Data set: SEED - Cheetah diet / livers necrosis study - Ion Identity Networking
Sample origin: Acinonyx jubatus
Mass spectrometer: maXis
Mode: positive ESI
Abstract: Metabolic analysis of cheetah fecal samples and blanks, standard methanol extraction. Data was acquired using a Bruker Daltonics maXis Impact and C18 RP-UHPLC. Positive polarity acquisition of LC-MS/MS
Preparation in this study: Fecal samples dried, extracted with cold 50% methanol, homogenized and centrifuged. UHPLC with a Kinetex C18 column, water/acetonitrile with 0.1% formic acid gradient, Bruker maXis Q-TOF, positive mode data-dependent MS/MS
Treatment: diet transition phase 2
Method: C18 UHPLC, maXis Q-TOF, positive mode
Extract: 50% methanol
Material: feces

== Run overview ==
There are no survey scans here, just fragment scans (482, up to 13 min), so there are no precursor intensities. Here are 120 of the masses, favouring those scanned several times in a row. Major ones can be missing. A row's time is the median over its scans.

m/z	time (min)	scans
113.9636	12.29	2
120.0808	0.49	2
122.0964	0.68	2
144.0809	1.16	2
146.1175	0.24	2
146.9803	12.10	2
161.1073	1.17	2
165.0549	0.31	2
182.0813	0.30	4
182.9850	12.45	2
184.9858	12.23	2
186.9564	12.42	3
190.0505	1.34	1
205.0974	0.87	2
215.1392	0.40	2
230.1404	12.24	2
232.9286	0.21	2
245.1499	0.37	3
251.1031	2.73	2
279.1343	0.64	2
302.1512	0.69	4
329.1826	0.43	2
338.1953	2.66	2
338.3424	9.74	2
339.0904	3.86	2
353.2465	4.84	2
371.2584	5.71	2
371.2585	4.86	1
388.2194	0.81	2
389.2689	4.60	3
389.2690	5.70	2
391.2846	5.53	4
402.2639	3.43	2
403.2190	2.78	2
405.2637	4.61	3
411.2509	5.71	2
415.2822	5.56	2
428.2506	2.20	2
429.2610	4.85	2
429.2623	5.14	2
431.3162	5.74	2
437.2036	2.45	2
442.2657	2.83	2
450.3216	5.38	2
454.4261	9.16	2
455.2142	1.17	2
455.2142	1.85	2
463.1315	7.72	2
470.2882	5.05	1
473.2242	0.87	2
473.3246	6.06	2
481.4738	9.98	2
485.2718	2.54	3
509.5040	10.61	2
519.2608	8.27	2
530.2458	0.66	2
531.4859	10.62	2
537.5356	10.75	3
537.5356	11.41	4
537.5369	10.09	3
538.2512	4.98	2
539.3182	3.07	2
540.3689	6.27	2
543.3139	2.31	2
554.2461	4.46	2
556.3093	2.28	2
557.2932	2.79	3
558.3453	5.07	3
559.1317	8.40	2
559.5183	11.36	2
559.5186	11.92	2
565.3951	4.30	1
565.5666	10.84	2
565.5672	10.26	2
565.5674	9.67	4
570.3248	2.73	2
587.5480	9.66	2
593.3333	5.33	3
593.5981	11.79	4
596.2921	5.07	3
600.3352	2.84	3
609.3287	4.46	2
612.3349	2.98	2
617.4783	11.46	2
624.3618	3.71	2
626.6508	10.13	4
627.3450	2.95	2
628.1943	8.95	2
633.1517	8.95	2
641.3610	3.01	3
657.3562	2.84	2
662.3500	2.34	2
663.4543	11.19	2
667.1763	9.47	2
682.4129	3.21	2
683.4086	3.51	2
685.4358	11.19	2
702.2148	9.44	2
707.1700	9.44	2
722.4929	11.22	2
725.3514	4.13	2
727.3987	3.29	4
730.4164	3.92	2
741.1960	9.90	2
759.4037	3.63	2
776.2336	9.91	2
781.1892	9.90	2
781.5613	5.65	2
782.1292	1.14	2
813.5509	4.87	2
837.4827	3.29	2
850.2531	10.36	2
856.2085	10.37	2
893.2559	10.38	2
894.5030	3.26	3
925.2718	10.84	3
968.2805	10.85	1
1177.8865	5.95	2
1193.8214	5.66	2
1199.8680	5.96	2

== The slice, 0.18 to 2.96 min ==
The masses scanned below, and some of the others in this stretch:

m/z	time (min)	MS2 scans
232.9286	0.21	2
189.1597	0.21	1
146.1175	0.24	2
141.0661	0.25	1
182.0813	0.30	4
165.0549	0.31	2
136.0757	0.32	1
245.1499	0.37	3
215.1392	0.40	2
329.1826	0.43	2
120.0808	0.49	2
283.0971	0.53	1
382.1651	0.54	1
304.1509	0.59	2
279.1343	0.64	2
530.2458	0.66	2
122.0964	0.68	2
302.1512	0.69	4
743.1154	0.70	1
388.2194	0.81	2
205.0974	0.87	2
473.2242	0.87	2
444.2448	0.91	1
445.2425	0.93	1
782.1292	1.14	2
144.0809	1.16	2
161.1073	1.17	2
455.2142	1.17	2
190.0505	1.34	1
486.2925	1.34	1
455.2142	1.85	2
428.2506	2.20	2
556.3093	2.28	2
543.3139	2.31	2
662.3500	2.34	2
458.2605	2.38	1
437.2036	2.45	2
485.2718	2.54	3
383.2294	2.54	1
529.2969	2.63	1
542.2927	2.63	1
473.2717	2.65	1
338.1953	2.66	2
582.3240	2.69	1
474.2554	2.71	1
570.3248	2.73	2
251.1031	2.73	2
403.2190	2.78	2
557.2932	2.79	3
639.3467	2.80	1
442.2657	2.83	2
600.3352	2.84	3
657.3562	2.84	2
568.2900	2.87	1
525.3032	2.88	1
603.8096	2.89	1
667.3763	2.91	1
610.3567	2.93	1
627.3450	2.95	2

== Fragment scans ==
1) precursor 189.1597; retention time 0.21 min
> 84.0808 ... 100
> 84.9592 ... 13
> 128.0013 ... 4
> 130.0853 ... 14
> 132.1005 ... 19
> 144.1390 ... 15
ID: Composition C9H21N2O2+; not identified further. Likely class: Carboxylic acids and derivatives.
Peak assignments: 144.1390: C8H18NO+ loss of CH3NO; 84.0808: C5H10N+

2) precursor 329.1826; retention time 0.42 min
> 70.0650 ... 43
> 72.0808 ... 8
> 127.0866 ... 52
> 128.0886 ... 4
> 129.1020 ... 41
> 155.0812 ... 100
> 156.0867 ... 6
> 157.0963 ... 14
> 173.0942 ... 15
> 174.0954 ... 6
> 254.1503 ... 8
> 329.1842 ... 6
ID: Ion C14H25N4O5+, likely [M+H]+ of C14H24N4O5; structure open. Likely class: Polypeptides.
Ranked candidates for C14H24N4O5 [M+H]+: CC(C)C(NC(=O)CNC(=O)C1CCCN1)C(=O)NCC(=O)O (in silico), p=22%; none of these, p=78%
Peak assignments: 329.1842: C14H25N4O5+ (precursor); 254.1503: C12H20N3O3+ loss of C2H5NO2; 173.0942: C10H11N3+•; 155.0812: C7H11N2O2+; 129.1020: C6H13N2O+; 127.0866: C6H11N2O+; 72.0808: C4H10N+; 70.0650: C4H8N+

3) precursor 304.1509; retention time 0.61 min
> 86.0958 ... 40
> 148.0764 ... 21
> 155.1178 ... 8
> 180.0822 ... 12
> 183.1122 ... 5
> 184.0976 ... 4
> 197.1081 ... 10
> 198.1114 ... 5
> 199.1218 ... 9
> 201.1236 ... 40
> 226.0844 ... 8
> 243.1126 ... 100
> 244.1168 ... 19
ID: Tentative composition C12H22N3O6+. A better scan would help confirm this.

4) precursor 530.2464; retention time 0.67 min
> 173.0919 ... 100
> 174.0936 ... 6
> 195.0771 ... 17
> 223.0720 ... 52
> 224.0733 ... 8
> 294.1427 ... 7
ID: Tentative composition C22H36N5O10+. This ion alone may not settle the call.
Peak assignments: 223.0720: C10H11N2O4+; 195.0771: C9H11N2O3+; 173.0919: C7H13N2O3+

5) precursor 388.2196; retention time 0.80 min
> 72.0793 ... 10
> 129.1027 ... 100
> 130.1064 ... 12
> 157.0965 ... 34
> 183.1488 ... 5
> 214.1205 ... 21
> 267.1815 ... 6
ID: Ion C16H30N5O6+, likely [M+H]+ of C16H29N5O6; structure open.
Peak assignments: 267.1815: C13H23N4O2+; 183.1488: C10H19N2O+; 157.0965: C7H13N2O2+; 129.1027: C6H13N2O+

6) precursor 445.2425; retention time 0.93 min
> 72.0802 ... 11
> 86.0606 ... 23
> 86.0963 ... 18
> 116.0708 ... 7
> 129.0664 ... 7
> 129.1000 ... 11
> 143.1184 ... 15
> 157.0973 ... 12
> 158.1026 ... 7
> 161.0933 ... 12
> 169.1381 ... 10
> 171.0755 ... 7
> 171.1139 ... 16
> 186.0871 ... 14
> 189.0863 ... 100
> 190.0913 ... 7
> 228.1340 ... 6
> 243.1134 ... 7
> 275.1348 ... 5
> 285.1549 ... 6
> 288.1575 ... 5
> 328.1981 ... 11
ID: Small ions: 157.0973 C7H13N2O2+, 143.1184 C7H15N2O+, 129.0664 C5H9N2O2+, 116.0708 C5H10NO2+, 86.0963 C5H12N+, 86.0606 C4H8NO+. Possible markers: 86.0963 (leucine or isoleucine immonium).

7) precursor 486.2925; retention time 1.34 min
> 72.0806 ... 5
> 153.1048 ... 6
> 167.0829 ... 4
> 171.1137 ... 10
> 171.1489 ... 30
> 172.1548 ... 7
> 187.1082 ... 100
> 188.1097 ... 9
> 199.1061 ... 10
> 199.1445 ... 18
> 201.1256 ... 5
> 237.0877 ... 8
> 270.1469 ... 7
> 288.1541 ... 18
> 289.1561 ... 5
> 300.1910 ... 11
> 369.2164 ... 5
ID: Ion C22H40N5O7+, likely [M+H]+ of C22H39N5O7; structure open.
Ranked candidates for C22H39N5O7 [M+H]+: CC(NC(=O)C1CCCN1C(=O)C(NC(=O)C(NC(=O)C(N)C(C)C)C(C)C)C(C)O)C(=O)O (in silico), p=18%; none of these, p=82%
Peak assignments: 300.1910: C14H26N3O4+; 237.0877: C11H13N2O4+; 199.1445: C10H19N2O2+; 199.1061: C7H13N5O2+•; 187.1082: C8H15N2O3+; 171.1489: C9H19N2O+; 171.1137: C8H15N2O2+; 72.0806: C4H10N+

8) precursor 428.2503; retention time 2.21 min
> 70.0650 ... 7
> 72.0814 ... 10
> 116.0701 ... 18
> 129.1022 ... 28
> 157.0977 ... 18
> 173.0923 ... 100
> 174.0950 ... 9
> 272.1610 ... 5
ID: Ion C19H34N5O6+, likely [M+H]+ of C19H33N5O6; structure open.
Ranked candidates for C19H33N5O6 [M+H]+: CC(C)C(NC(=O)CN)C(=O)NC(C(=O)NCC(=O)N1CCCC1C(=O)O)C(C)C (in silico), p=17%; CC(C)C(N)C(=O)NCC(=O)NC(C(=O)NCC(=O)N1CCCC1C(=O)O)C(C)C (in silico), p=5%; none of these, p=78%
Peak assignments: 272.1610: C12H22N3O4+; 173.0923: C7H13N2O3+; 157.0977: C7H13N2O2+; 129.1022: C6H13N2O+; 116.0701: C5H10NO2+; 72.0814: C4H10N+; 70.0650: C4H8N+

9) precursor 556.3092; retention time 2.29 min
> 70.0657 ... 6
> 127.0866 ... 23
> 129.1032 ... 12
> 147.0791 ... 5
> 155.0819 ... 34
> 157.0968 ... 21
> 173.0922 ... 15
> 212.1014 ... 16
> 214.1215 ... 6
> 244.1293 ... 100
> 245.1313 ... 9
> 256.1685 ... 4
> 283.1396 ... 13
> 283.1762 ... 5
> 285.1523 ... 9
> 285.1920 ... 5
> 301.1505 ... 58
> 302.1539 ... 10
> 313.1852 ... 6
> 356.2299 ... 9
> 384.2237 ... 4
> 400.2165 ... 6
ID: Ion C24H42N7O8+, likely [M+H]+ of C24H41N7O8; structure open.
Peak assignments: 400.2165: C12H30N7O8+; 384.2237: C17H30N5O5+; 356.2299: C16H30N5O4+; 313.1852: C13H29O8+; 301.1505: C12H21N4O5+; 285.1920: C13H25N4O3+; 285.1523: C7H21N6O6+; 244.1293: C10H18N3O4+; 173.0922: C7H13N2O3+; 157.0968: C7H13N2O2+; 155.0819: C7H11N2O2+; 129.1032: C6H13N2O+; 127.0866: C6H11N2O+; 70.0657: C4H8N+

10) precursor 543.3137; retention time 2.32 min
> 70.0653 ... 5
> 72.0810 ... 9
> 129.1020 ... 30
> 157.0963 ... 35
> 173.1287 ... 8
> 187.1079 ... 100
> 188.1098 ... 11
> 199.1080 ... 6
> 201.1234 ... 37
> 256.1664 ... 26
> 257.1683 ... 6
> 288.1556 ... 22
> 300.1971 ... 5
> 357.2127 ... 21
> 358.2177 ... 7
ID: Ion C24H43N6O8+, likely [M+H]+ of C24H42N6O8; structure open. Likely class: Polypeptides.
Peak assignments: 357.2127: C16H29N4O5+; 300.1971: C19H26NO2+; 288.1556: C12H22N3O5+; 256.1664: C12H22N3O3+; 201.1234: C9H17N2O3+; 199.1080: C9H15N2O3+; 187.1079: C8H15N2O3+; 173.1287: C8H17N2O2+; 129.1020: C6H13N2O+; 72.0810: C4H10N+; 70.0653: C4H8N+

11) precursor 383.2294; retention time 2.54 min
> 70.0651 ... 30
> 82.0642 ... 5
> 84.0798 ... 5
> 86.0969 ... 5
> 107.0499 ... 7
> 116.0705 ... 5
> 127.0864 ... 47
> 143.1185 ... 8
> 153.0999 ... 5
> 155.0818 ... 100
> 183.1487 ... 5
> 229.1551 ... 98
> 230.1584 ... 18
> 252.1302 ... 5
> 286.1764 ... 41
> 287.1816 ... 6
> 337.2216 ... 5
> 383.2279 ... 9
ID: Ion C18H31N4O5+, likely [M+H]+ of C18H30N4O5; structure open.
Ranked candidates for C18H30N4O5 [M+H]+: CCC(C)C(NC(=O)C1CCCN1C(=O)CNC(=O)C1CCCN1)C(=O)O (in silico), p=13%; CC(C)CC(NC(=O)C1CCCN1C(=O)CNC(=O)C1CCCN1)C(=O)O (in silico), p=5%; none of these, p=82%
Peak assignments: 383.2279: C18H31N4O5+ (precursor); 286.1764: C13H24N3O4+ loss of C5H7NO; 229.1551: C11H21N2O3+; 183.1487: C10H19N2O+; 155.0818: C7H11N2O2+; 143.1185: C7H15N2O+; 127.0864: C6H11N2O+; 116.0705: C5H10NO2+; 107.0499: C7H7O+; 86.0969: C5H12N+; 70.0651: C4H8N+

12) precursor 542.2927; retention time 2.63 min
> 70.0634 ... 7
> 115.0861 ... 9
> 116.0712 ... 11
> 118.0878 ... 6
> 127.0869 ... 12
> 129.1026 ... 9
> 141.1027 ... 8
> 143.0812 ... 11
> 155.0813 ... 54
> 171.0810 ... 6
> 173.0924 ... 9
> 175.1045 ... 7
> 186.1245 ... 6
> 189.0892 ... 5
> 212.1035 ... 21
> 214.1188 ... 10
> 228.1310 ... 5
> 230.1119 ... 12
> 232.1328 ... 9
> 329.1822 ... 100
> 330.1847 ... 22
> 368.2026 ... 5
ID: Small ions: 173.0924 C7H13N2O3+, 155.0813 C7H11N2O2+, 143.0812 C6H11N2O2+, 141.1027 C7H13N2O+, 129.1026 C6H13N2O+, 127.0869 C6H11N2O+, 116.0712 C5H10NO2+, 115.0861 C5H11N2O+.

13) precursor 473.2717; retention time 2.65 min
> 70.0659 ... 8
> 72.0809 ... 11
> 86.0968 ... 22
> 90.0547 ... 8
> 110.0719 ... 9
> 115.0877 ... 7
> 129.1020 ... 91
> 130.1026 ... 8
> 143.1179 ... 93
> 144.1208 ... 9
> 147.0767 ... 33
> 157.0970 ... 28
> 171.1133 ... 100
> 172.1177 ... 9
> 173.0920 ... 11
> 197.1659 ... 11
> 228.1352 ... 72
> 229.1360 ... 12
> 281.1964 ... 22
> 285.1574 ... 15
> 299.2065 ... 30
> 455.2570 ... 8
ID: Ion C20H37N6O7+, likely [M+H]+ of C20H36N6O7; structure open. Likely class: Polypeptides.
Ranked candidates for C20H36N6O7 [M+H]+: CC(C)CC(NC(=O)CN)C(=O)NCC(=O)NC(C(=O)NCC(=O)NC(C)C(=O)O)C(C)C (in silico), p=11%; none of these, p=89%
Peak assignments: 285.1574: C14H23NO5+•; 281.1964: C13H29O6+; 228.1352: C10H18N3O3+; 197.1659: C11H21N2O+; 173.0920: C7H13N2O3+; 171.1133: C8H15N2O2+; 157.0970: C7H13N2O2+; 147.0767: C5H11N2O3+; 143.1179: C7H15N2O+; 129.1020: C6H13N2O+; 110.0719: C5H8N3+; 90.0547: C3H8NO2+; 86.0968: C5H12N+; 72.0809: C4H10N+; 70.0659: C4H8N+

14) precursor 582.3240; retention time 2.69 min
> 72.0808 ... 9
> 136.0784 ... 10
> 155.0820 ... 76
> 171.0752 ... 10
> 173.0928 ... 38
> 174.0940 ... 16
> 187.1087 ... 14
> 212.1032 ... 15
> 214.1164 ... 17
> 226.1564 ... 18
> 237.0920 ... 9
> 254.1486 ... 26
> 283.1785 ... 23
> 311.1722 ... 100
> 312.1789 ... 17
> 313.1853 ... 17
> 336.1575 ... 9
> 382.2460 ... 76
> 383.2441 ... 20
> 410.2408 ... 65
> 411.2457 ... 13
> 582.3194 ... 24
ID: Small ions: 173.0928 C7H13N2O3+, 155.0820 C7H11N2O2+, 72.0808 C4H10N+.

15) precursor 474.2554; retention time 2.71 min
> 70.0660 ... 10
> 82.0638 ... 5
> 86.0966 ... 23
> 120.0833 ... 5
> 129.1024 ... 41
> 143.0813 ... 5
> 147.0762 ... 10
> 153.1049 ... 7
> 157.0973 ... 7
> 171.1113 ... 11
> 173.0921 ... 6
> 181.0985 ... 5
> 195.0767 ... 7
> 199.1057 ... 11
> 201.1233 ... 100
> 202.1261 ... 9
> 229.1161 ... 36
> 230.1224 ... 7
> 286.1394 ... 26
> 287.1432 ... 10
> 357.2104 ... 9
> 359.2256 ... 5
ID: Ion C20H36N5O8+, likely [M+H]+ of C20H35N5O8; structure open.
Peak assignments: 286.1394: C12H20N3O5+; 201.1233: C9H17N2O3+; 199.1057: C7H13N5O2+•; 195.0767: C9H11N2O3+; 173.0921: C7H13N2O3+; 157.0973: C7H13N2O2+; 147.0762: C5H11N2O3+; 143.0813: C6H11N2O2+; 129.1024: C6H13N2O+; 86.0966: C5H12N+; 70.0660: C4H8N+

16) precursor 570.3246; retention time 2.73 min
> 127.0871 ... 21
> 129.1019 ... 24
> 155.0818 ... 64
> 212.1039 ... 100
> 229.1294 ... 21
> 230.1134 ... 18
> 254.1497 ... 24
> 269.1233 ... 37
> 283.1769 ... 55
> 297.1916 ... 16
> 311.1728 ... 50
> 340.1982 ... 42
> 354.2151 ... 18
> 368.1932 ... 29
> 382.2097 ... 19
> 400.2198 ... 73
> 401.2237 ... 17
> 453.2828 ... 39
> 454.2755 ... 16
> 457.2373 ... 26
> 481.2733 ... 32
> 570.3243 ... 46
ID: Tentative composition C25H44N7O8+.
Peak assignments: 453.2828: C21H37N6O5+; 400.2198: C17H30N5O6+; 382.2097: C17H28N5O5+; 368.1932: C16H26N5O5+; 340.1982: C15H26N5O4+; 283.1769: C13H23N4O3+; 269.1233: C10H21O8+; 254.1497: C12H20N3O3+; 230.1134: C9H16N3O4+; 229.1294: C9H17N4O3+; 212.1039: C9H14N3O3+; 155.0818: C7H11N2O2+; 129.1019: C6H13N2O+; 127.0871: C6H11N2O+

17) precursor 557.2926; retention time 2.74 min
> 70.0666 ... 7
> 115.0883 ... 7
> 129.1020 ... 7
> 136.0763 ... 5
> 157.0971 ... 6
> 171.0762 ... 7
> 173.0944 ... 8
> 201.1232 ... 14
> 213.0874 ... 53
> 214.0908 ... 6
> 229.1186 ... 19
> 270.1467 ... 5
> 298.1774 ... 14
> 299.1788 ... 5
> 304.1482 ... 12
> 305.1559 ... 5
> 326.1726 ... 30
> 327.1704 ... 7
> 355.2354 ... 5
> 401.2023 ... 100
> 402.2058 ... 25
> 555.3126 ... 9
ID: Ion C24H41N6O9+, likely [M+H]+ of C24H40N6O9; structure open.
Peak assignments: 401.2023: C17H29N4O7+; 326.1726: C17H26O6+•; 304.1482: C10H20N6O5+•; 229.1186: C10H17N2O4+; 213.0874: C9H13N2O4+; 201.1232: C9H17N2O3+; 171.0762: C7H11N2O3+; 157.0971: C7H13N2O2+; 136.0763: C8H10NO+; 129.1020: C6H13N2O+

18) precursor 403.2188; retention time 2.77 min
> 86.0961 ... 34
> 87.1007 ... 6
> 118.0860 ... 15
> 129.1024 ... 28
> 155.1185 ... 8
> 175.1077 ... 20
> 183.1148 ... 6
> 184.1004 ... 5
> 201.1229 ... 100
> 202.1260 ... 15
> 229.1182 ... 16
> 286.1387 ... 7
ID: Ion C17H31N4O7+, likely [M+H]+ of C17H30N4O7; structure open. Likely class: Polypeptides.
Ranked candidates for C17H30N4O7 [M+H]+: CC(C)CC(NC(=O)C(N)CC(=O)O)C(=O)NCC(=O)NC(C(=O)O)C(C)C (in silico), p=5%; CCC(C)C(NC(=O)C(N)CC(=O)O)C(=O)NCC(=O)NC(C(=O)O)C(C)C (in silico), p=5%; none of these, p=90%
Peak assignments: 229.1182: C10H17N2O4+; 201.1229: C9H17N2O3+; 175.1077: C7H15N2O3+; 155.1185: C8H15N2O+; 129.1024: C6H13N2O+; 118.0860: C5H12NO2+; 86.0961: C5H12N+

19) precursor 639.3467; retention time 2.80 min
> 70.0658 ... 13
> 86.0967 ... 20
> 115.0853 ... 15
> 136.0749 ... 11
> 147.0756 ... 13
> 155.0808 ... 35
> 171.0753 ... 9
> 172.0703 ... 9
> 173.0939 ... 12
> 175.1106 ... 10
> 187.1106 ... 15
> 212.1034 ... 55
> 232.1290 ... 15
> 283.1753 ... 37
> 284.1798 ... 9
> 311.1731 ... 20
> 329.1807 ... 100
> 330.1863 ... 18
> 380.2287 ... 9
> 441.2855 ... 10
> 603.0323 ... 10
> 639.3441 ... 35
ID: Small ions: 86.0967 C5H12N+, 70.0658 C4H8N+. Possible markers: 86.0967 (leucine or isoleucine immonium).

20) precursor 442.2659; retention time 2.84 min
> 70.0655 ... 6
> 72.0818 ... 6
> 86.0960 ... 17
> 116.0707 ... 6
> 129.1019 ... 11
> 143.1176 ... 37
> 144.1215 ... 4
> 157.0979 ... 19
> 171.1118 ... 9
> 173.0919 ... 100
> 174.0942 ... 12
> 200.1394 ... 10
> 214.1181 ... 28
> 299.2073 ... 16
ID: Ion C20H36N5O6+, likely [M+H]+ of C20H35N5O6; structure open.
Peak assignments: 299.2073: C14H27N4O3+; 214.1181: C9H16N3O3+; 200.1394: C9H18N3O2+; 173.0919: C7H13N2O3+; 157.0979: C7H13N2O2+; 143.1176: C7H15N2O+; 129.1019: C6H13N2O+; 116.0707: C5H10NO2+; 86.0960: C5H12N+; 72.0818: C4H10N+; 70.0655: C4H8N+

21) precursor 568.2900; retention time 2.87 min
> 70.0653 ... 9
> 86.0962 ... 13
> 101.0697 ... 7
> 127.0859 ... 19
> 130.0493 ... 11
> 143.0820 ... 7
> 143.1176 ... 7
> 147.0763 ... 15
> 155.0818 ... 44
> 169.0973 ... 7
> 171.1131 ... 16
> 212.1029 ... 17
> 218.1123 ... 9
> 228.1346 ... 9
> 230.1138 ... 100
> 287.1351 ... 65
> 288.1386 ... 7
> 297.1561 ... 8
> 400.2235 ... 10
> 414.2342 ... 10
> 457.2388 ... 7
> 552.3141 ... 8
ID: Small ions: 171.1131 C8H15N2O2+, 169.0973 C8H13N2O2+, 155.0818 C7H11N2O2+, 147.0763 C5H11N2O3+, 143.0820 C6H11N2O2+, 86.0962 C5H12N+, 70.0653 C4H8N+.

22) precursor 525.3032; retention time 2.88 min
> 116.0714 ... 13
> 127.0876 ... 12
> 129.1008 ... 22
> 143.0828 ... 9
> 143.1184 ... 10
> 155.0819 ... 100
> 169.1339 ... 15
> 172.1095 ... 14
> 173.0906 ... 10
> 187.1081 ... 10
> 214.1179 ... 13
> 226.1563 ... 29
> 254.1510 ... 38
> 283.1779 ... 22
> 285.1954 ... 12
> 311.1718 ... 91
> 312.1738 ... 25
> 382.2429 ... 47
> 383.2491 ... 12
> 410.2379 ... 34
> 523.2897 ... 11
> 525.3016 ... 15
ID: Tentative composition C24H41N6O7+. This ion alone may not settle the call.
Peak assignments: 525.3016: C24H41N6O7+ (precursor); 311.1718: C14H23N4O4+; 283.1779: C15H25NO4+•; 254.1510: C12H20N3O3+; 187.1081: C8H15N2O3+; 169.1339: C9H17N2O+; 155.0819: C7H11N2O2+; 143.1184: C7H15N2O+; 127.0876: C6H11N2O+; 116.0714: C5H10NO2+

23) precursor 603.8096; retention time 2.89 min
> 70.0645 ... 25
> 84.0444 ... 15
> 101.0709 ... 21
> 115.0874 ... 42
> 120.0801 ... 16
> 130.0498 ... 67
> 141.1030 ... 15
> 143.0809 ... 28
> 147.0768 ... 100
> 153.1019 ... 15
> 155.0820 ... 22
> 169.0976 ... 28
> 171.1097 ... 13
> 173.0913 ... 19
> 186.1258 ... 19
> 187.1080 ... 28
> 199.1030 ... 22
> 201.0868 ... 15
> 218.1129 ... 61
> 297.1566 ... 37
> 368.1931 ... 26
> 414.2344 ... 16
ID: Small ions: 169.0976 C8H13N2O2+, 155.0820 C7H11N2O2+, 147.0768 C5H11N2O3+, 141.1030 C7H13N2O+, 130.0498 C5H8NO3+, 101.0709 C4H9N2O+, 84.0444 C4H6NO+.

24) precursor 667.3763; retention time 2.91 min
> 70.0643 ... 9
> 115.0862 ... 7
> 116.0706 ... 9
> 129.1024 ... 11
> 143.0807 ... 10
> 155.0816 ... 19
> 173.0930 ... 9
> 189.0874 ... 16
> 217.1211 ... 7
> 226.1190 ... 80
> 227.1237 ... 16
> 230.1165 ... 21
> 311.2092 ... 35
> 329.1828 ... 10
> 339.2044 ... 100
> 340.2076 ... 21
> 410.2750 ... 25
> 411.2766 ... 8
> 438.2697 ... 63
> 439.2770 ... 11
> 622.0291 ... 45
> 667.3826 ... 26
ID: Small ions: 155.0816 C7H11N2O2+, 129.1024 C6H13N2O+, 116.0706 C5H10NO2+, 115.0862 C5H11N2O+.

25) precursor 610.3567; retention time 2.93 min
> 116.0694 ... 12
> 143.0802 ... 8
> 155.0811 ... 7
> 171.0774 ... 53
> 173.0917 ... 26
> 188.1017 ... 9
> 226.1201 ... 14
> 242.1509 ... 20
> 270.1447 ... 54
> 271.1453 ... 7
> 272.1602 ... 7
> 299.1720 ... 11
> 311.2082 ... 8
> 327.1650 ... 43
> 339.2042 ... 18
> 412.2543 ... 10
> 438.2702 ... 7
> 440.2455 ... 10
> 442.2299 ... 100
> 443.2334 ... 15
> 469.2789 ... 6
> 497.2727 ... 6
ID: Small ions: 173.0917 C7H13N2O3+.

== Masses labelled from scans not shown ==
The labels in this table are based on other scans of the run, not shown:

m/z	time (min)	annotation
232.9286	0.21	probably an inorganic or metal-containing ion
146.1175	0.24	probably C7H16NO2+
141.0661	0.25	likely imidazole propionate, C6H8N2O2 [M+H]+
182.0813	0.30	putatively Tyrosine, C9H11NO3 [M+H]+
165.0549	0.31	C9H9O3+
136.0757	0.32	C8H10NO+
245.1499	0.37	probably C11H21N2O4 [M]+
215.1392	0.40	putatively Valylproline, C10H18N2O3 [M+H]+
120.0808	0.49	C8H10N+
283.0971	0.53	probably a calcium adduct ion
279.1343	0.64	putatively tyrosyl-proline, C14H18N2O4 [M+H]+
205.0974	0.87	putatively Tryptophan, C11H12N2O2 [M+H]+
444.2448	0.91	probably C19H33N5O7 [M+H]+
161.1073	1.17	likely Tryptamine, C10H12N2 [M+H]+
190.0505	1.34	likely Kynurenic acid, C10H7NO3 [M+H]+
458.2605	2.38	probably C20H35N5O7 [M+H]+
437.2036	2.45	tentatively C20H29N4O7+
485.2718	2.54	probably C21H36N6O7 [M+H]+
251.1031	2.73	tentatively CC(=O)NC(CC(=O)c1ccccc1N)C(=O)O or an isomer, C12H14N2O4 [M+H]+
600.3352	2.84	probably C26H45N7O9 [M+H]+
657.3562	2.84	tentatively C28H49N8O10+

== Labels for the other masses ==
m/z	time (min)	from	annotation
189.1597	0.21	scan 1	C9H21N2O2+
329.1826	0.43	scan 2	probably C14H24N4O5 [M+H]+
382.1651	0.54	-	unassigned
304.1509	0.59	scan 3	tentatively C12H22N3O6+
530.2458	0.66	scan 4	tentatively C22H36N5O10+
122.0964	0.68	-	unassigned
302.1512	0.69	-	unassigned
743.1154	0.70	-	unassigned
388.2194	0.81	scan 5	probably C16H29N5O6 [M+H]+
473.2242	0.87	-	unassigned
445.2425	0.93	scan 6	unassigned
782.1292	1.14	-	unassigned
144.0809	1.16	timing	probably [M+H-NH3]+ of the molecule that gives 161.1073 (likely Tryptamine)
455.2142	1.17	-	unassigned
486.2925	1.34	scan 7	probably C22H39N5O7 [M+H]+
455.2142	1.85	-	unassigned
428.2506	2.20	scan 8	probably C19H33N5O6 [M+H]+
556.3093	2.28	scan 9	probably C24H41N7O8 [M+H]+
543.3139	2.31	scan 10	probably C24H42N6O8 [M+H]+
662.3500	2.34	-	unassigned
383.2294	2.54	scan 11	probably C18H30N4O5 [M+H]+
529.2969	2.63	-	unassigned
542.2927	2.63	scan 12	unassigned
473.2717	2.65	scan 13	probably C20H36N6O7 [M+H]+
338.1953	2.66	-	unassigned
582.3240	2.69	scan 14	unassigned
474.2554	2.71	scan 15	probably C20H35N5O8 [M+H]+
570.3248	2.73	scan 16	tentatively C25H44N7O8+
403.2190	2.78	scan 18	probably C17H30N4O7 [M+H]+
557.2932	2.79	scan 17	probably C24H40N6O9 [M+H]+
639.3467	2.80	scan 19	unassigned
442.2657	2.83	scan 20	probably C20H35N5O6 [M+H]+
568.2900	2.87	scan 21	unassigned
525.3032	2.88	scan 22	tentatively C24H41N6O7+
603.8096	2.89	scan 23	unassigned
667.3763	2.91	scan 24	unassigned
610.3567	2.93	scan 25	unassigned
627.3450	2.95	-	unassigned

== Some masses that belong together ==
- At 1.17 min, 2 masses probably come from one molecule, likely Tryptamine (C10H12N2): 161.1073 [M+H]+ and 144.0809 [M+H-NH3]+.